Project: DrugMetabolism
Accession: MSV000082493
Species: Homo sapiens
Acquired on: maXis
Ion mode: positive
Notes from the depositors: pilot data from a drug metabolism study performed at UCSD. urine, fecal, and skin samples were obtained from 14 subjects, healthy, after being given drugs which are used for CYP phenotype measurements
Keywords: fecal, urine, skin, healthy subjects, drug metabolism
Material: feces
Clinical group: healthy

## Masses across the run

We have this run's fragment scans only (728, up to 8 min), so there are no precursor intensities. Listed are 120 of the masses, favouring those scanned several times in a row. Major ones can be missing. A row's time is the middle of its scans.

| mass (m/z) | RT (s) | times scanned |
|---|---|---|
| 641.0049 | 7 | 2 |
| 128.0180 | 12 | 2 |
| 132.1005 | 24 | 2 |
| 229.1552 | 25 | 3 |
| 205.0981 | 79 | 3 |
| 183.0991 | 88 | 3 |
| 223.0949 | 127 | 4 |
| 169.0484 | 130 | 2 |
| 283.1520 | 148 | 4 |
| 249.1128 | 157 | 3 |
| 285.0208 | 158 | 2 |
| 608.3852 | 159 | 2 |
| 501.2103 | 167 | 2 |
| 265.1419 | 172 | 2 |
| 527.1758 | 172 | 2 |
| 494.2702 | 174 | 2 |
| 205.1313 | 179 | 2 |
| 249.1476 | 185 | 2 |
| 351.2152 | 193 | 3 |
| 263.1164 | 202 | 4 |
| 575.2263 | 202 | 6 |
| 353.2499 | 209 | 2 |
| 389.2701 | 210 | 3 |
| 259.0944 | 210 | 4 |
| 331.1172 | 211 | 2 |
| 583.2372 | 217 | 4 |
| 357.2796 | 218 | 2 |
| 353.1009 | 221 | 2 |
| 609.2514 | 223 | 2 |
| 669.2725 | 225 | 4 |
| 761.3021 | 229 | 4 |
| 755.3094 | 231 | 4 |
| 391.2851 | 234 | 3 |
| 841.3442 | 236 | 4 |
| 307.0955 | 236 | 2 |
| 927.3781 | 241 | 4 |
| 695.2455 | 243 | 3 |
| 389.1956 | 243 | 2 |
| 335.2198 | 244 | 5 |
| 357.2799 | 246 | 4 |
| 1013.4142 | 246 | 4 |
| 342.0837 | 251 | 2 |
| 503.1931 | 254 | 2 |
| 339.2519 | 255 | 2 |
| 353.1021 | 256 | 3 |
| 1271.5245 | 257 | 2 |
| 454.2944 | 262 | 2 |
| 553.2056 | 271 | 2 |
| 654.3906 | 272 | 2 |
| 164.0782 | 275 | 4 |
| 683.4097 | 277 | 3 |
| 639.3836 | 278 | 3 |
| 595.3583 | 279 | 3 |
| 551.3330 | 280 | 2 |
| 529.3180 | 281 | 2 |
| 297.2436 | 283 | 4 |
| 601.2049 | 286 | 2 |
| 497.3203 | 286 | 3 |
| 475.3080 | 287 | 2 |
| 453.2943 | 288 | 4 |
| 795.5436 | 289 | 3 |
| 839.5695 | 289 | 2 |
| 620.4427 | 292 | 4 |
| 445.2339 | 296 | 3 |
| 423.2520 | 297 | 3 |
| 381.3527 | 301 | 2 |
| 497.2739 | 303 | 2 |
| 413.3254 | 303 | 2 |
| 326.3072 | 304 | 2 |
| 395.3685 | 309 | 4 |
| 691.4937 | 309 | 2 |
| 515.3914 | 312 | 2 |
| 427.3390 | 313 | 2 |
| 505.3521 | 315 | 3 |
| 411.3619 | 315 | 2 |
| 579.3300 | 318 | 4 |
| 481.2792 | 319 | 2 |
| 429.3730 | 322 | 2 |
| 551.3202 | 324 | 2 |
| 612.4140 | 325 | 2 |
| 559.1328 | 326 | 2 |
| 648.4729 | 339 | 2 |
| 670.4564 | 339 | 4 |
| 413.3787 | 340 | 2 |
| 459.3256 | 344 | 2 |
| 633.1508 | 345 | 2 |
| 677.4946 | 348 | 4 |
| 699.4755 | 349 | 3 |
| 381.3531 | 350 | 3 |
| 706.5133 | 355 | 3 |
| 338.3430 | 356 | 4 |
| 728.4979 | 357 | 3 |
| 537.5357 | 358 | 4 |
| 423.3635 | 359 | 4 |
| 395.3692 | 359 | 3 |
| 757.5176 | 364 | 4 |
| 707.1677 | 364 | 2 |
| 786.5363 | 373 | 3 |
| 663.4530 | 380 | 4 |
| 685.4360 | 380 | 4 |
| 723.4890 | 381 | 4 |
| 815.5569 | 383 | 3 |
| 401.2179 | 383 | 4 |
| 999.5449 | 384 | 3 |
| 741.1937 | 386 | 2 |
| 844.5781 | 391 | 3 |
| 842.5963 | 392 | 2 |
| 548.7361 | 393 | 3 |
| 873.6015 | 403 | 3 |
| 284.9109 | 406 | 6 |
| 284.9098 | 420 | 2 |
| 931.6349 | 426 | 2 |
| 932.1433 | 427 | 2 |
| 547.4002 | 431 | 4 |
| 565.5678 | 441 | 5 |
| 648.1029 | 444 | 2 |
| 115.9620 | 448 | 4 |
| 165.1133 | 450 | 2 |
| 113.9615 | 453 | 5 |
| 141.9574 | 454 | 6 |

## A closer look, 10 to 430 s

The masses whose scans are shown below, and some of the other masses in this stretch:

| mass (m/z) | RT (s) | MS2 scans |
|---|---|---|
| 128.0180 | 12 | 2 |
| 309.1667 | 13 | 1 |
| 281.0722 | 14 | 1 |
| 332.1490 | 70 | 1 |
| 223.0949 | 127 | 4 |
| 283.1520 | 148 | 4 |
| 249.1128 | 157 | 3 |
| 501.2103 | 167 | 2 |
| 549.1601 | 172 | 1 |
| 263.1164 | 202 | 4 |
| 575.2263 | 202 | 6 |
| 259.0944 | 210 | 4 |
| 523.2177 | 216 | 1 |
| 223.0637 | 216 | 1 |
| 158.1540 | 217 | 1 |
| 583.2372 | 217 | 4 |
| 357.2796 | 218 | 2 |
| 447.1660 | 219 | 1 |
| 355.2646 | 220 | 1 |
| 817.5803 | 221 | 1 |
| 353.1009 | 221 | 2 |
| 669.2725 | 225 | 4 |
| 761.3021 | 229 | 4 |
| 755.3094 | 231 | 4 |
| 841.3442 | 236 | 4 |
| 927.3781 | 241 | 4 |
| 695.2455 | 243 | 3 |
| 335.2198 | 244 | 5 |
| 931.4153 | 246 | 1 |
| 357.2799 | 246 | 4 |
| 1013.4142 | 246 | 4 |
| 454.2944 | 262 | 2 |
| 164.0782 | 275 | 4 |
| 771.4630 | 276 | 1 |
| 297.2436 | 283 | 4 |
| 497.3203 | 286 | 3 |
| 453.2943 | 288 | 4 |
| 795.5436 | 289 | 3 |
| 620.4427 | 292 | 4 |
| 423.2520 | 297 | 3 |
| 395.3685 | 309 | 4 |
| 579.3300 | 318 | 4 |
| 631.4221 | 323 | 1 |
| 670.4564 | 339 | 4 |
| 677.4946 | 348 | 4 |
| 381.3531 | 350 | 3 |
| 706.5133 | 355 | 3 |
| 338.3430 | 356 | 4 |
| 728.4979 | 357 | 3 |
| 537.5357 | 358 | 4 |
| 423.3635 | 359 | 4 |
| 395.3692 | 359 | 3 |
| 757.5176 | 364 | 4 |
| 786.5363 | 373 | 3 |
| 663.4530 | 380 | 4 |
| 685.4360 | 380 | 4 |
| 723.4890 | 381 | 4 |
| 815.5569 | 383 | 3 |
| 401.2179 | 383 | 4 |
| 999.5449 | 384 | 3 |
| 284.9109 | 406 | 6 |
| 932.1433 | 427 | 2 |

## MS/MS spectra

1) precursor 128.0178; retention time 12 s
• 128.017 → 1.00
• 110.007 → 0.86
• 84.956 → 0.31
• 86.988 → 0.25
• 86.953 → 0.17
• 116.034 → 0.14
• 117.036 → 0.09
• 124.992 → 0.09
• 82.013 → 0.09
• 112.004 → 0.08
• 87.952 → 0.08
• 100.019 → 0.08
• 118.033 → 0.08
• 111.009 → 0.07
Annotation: [M+H]+ of C5H5NOS; best candidate, uncertain: Pyrithione, On1ccccc1=S. Confidence 0.60. Class: Pyridines and derivatives. A better scan would help confirm this.
Fragment ions:
- 86.988 C3H3OS+ (C2H3N lost)
- 110.007 C5H4NS+ (H2O lost)
- 128.017 C5H6NOS+ precursor
Ranked candidates for C5H5NOS [M+H]+:
- 0.60 Pyrithione, On1ccccc1=S
- 0.40 something else

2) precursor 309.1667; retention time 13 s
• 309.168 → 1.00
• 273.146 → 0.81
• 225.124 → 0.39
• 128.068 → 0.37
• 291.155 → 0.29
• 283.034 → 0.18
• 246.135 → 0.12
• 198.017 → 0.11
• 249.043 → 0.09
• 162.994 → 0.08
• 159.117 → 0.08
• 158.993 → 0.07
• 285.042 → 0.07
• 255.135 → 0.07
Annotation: Losses from the precursor: H2O to 291.155, 2 H2O to 273.146. Low-mass fragments fit 159.117 C12H15+.

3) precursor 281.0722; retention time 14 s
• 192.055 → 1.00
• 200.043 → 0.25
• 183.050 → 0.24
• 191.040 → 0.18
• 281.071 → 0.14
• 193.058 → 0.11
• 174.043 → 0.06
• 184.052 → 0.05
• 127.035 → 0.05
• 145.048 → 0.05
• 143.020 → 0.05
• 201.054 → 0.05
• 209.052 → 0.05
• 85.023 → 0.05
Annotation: Reads as calcium adduct ion (CaC12H17O5+). Confidence 0.55.

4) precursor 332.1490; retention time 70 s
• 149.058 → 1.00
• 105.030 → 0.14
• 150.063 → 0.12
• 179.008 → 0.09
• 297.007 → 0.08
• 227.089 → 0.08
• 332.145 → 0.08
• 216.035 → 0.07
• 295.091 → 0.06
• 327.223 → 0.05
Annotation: Best ion formula, uncertain: C18H22NO5+. A better scan would help confirm this. Confidence 0.77.
Fragment ions:
- 149.058 C9H9O2+
- 227.089 C11H15O5+
- 332.145 C18H22NO5+ precursor

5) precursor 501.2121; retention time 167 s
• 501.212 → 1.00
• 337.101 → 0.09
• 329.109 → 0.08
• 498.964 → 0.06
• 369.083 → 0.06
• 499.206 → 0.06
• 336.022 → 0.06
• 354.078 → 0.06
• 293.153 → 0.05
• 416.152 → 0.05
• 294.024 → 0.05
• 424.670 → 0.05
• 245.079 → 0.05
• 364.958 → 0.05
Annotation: The ion is C25H34NaO9+. Another ion of the same compound would help confirm this.

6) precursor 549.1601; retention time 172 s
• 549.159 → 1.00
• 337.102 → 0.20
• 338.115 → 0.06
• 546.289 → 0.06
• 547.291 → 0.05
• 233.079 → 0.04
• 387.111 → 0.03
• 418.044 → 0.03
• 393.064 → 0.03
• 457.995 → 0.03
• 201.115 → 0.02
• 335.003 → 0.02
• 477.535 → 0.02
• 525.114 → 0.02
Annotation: Best ion formula, uncertain: C24H30NaO13+. Another ion of the same compound would help confirm this. Confidence 0.75.
Fragment ions:
- 337.102 C18H18NaO5+
- 549.159 C24H30NaO13+ precursor

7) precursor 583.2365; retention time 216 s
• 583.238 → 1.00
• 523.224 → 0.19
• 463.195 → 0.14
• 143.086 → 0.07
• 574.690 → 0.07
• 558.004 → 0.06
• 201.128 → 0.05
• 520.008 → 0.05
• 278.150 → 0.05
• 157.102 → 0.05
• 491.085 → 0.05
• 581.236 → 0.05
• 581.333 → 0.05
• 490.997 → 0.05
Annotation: Best ion formula, uncertain: C26H40NaO13+. A better scan would help confirm this.

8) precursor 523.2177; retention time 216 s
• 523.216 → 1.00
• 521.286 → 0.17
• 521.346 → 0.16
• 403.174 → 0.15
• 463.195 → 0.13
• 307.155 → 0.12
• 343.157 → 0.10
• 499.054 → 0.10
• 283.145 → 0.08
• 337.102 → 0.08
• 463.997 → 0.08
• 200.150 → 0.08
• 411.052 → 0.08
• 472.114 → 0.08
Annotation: Best ion formula, uncertain: C24H36NaO11+. A better scan would help confirm this.

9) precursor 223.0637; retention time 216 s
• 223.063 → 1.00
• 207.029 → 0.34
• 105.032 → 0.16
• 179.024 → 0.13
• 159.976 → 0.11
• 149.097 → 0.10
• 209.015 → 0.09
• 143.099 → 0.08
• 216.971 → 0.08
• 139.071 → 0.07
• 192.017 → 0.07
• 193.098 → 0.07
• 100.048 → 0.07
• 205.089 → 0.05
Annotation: Likely siloxane background ion. A better scan would help confirm this. Confidence 0.93.

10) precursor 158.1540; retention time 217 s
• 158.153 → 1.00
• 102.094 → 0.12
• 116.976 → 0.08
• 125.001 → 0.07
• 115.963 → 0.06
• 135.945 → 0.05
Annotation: Best ion formula, uncertain: C9H20NO+.

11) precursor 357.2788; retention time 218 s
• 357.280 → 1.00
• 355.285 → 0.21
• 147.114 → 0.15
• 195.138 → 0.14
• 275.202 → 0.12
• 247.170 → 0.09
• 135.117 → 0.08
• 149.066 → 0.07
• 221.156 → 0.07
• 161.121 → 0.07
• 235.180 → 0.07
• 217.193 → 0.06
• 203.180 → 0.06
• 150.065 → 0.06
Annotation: The ion is C24H37O2+. A better scan would help confirm this.

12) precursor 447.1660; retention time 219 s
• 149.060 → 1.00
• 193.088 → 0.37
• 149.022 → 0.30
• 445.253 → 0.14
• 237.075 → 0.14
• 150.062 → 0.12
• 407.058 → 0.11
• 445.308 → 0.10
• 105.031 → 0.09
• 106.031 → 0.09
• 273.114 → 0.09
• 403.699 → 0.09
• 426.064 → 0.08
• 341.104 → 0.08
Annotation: Likely formula C23H26O9 ([M+H]+, ion C23H27O9+). A better scan would help confirm this. Confidence 0.75.
Fragment ions:
- 149.022 C8H5O3+
- 149.060 C9H9O2+
- 237.075 C12H13O5+
- 273.114 C16H17O4+
- 341.104 C19H17O6+
Ranked candidates for C23H26O9 [M+H]+:
- 0.12 O=C(OCCOCCOC(=O)c1ccccc1C(=O)OCCOCCO)c1ccccc1 (in silico)
- 0.88 something else

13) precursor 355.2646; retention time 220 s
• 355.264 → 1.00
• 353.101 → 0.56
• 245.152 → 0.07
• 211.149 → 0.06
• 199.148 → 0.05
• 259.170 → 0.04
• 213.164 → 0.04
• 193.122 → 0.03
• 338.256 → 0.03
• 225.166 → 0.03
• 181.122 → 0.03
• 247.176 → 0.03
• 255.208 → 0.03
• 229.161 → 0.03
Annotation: The ion is C24H35O2+. A better scan would help confirm this.

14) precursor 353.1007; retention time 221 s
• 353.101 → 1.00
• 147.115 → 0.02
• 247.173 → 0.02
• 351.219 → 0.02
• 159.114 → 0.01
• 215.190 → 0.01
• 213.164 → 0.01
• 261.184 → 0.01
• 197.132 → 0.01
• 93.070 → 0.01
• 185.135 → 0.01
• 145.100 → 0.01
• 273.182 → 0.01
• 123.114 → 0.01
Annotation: The ion is C18H18NaO6+. Another ion of the same compound would help confirm this.

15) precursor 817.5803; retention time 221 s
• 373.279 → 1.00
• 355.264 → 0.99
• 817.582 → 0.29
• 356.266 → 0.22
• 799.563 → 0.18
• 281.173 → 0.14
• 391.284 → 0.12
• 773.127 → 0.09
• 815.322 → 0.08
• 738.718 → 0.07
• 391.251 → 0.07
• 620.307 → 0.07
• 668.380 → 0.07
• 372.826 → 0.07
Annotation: The ion is C48H81O10+. Confidence 0.92.
Fragment ions:
- 281.173 C16H25O4+
- 355.264 C24H35O2+
- 391.284 C24H39O4+
- 799.563 C48H79O9+ (H2O lost)
- 817.582 C48H81O10+ precursor

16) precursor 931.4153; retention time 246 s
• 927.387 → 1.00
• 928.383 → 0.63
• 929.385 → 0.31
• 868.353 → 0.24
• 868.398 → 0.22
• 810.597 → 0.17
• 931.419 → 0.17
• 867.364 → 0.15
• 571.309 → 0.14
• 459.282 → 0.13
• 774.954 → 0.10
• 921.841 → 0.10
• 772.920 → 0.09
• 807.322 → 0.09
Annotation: Best ion formula, uncertain: C44H67O21+. Another ion of the same compound would help confirm this. Some main peaks are unassigned, so the spectrum may be mixed.

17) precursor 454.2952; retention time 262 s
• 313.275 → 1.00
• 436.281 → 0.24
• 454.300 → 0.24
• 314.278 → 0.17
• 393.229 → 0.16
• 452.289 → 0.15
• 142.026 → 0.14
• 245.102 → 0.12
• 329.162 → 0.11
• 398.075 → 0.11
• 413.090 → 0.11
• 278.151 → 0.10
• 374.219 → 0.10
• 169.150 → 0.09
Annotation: A weak lead: LPE 16:0, C21H44NO7P, [M+H]+. Confidence 0.61.
Fragment ions:
- 142.026 C2H9NO4P+
- 278.151 C12H25NO4P+
- 313.275 C19H37O3+
- 436.281 C21H43NO6P+ (H2O lost)

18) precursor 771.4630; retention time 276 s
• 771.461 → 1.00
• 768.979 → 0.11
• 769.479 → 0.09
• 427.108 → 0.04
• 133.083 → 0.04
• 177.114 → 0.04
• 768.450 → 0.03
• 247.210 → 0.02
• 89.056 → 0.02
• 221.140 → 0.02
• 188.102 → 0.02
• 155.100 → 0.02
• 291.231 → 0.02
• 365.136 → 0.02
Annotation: Unassigned.

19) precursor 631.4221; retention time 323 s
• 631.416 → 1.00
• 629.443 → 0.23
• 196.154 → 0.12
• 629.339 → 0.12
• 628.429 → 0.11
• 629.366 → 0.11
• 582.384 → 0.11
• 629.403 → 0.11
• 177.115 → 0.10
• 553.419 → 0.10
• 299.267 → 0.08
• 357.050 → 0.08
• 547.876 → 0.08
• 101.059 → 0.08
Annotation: Best ion formula, uncertain: C35H60NaO8+. Another ion of the same compound would help confirm this.

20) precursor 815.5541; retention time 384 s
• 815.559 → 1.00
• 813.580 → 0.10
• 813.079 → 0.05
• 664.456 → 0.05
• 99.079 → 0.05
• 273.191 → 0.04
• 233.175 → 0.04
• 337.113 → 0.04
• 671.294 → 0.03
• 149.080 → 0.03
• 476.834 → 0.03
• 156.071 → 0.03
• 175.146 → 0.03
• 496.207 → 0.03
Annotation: Best ion formula, uncertain: C46H81NaO8P+. Another ion of the same compound would help confirm this.

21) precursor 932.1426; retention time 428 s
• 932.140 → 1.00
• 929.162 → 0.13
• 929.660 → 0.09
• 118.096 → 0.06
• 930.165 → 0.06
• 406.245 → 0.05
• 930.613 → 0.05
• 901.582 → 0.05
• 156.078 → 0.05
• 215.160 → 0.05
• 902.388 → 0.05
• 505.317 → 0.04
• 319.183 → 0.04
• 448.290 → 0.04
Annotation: Low-mass fragments fit 118.096 C4H12N3O+.

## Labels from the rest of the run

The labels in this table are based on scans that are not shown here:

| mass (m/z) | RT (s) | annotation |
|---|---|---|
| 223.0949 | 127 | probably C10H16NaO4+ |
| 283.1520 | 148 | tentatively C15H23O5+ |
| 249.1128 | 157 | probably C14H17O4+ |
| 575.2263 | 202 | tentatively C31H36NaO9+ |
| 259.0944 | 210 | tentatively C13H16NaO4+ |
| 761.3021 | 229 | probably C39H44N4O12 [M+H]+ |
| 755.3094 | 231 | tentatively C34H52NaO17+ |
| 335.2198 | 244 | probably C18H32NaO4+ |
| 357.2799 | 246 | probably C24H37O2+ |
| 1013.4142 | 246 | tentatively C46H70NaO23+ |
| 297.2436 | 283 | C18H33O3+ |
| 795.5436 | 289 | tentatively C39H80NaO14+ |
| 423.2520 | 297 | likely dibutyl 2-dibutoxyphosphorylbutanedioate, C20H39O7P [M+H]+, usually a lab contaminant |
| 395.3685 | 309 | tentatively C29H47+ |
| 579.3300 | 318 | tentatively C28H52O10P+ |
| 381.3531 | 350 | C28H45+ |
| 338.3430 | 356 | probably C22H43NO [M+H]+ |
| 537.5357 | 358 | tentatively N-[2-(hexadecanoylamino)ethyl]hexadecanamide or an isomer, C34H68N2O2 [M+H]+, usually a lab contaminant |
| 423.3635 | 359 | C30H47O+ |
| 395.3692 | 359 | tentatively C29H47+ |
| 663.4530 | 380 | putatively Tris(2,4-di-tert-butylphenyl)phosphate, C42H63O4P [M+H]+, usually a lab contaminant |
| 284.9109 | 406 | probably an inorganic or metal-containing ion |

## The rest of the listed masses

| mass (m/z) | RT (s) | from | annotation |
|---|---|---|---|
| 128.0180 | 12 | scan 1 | tentatively Pyrithione, C5H5NOS [M+H]+ |
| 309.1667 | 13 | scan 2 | unknown |
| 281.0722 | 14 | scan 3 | probably a calcium adduct ion |
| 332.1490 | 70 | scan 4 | tentatively C18H22NO5+ |
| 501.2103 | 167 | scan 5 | probably C25H34NaO9+ |
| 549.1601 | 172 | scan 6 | tentatively C24H30NaO13+ |
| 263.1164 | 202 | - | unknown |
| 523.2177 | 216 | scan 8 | tentatively C24H36NaO11+ |
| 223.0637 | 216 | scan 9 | probably a siloxane background ion |
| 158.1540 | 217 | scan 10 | tentatively C9H20NO+ |
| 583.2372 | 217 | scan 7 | tentatively C26H40NaO13+ |
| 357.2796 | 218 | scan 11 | probably C24H37O2+ |
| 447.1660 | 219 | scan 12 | probably C23H26O9 [M+H]+ |
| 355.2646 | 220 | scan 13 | probably C24H35O2+ |
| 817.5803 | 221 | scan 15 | C48H81O10+ |
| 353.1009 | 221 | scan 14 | probably C18H18NaO6+ |
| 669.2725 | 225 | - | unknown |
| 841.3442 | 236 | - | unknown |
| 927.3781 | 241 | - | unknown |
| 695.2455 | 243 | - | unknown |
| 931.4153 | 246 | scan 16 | tentatively C44H67O21+ (the spectrum may be mixed) |
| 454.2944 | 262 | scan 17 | tentatively LPE 16:0, C21H44NO7P [M+H]+ |
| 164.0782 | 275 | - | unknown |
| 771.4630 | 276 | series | probably a PEG-type polymer or detergent, in a series 44.026 Da apart in neutral mass |
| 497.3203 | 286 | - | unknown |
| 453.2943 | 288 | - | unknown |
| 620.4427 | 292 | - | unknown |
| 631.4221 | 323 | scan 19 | tentatively C35H60NaO8+ |
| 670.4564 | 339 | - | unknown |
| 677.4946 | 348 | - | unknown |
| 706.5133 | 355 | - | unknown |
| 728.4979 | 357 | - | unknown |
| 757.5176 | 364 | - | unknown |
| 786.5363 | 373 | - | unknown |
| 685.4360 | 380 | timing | probably [M+Na]+ of the molecule that gives 663.4530 (putatively Tris(2,4-di-tert-butylphenyl)phosphate), usually a lab contaminant |
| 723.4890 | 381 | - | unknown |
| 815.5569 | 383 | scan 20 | tentatively C46H81NaO8P+ |
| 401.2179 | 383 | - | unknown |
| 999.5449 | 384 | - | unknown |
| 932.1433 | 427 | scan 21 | unknown |

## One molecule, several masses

- At 380 s, 2 masses probably come from one molecule, putatively Tris(2,4-di-tert-butylphenyl)phosphate (C42H63O4P), usually a lab contaminant: 663.4530 [M+H]+ and 685.4360 [M+Na]+.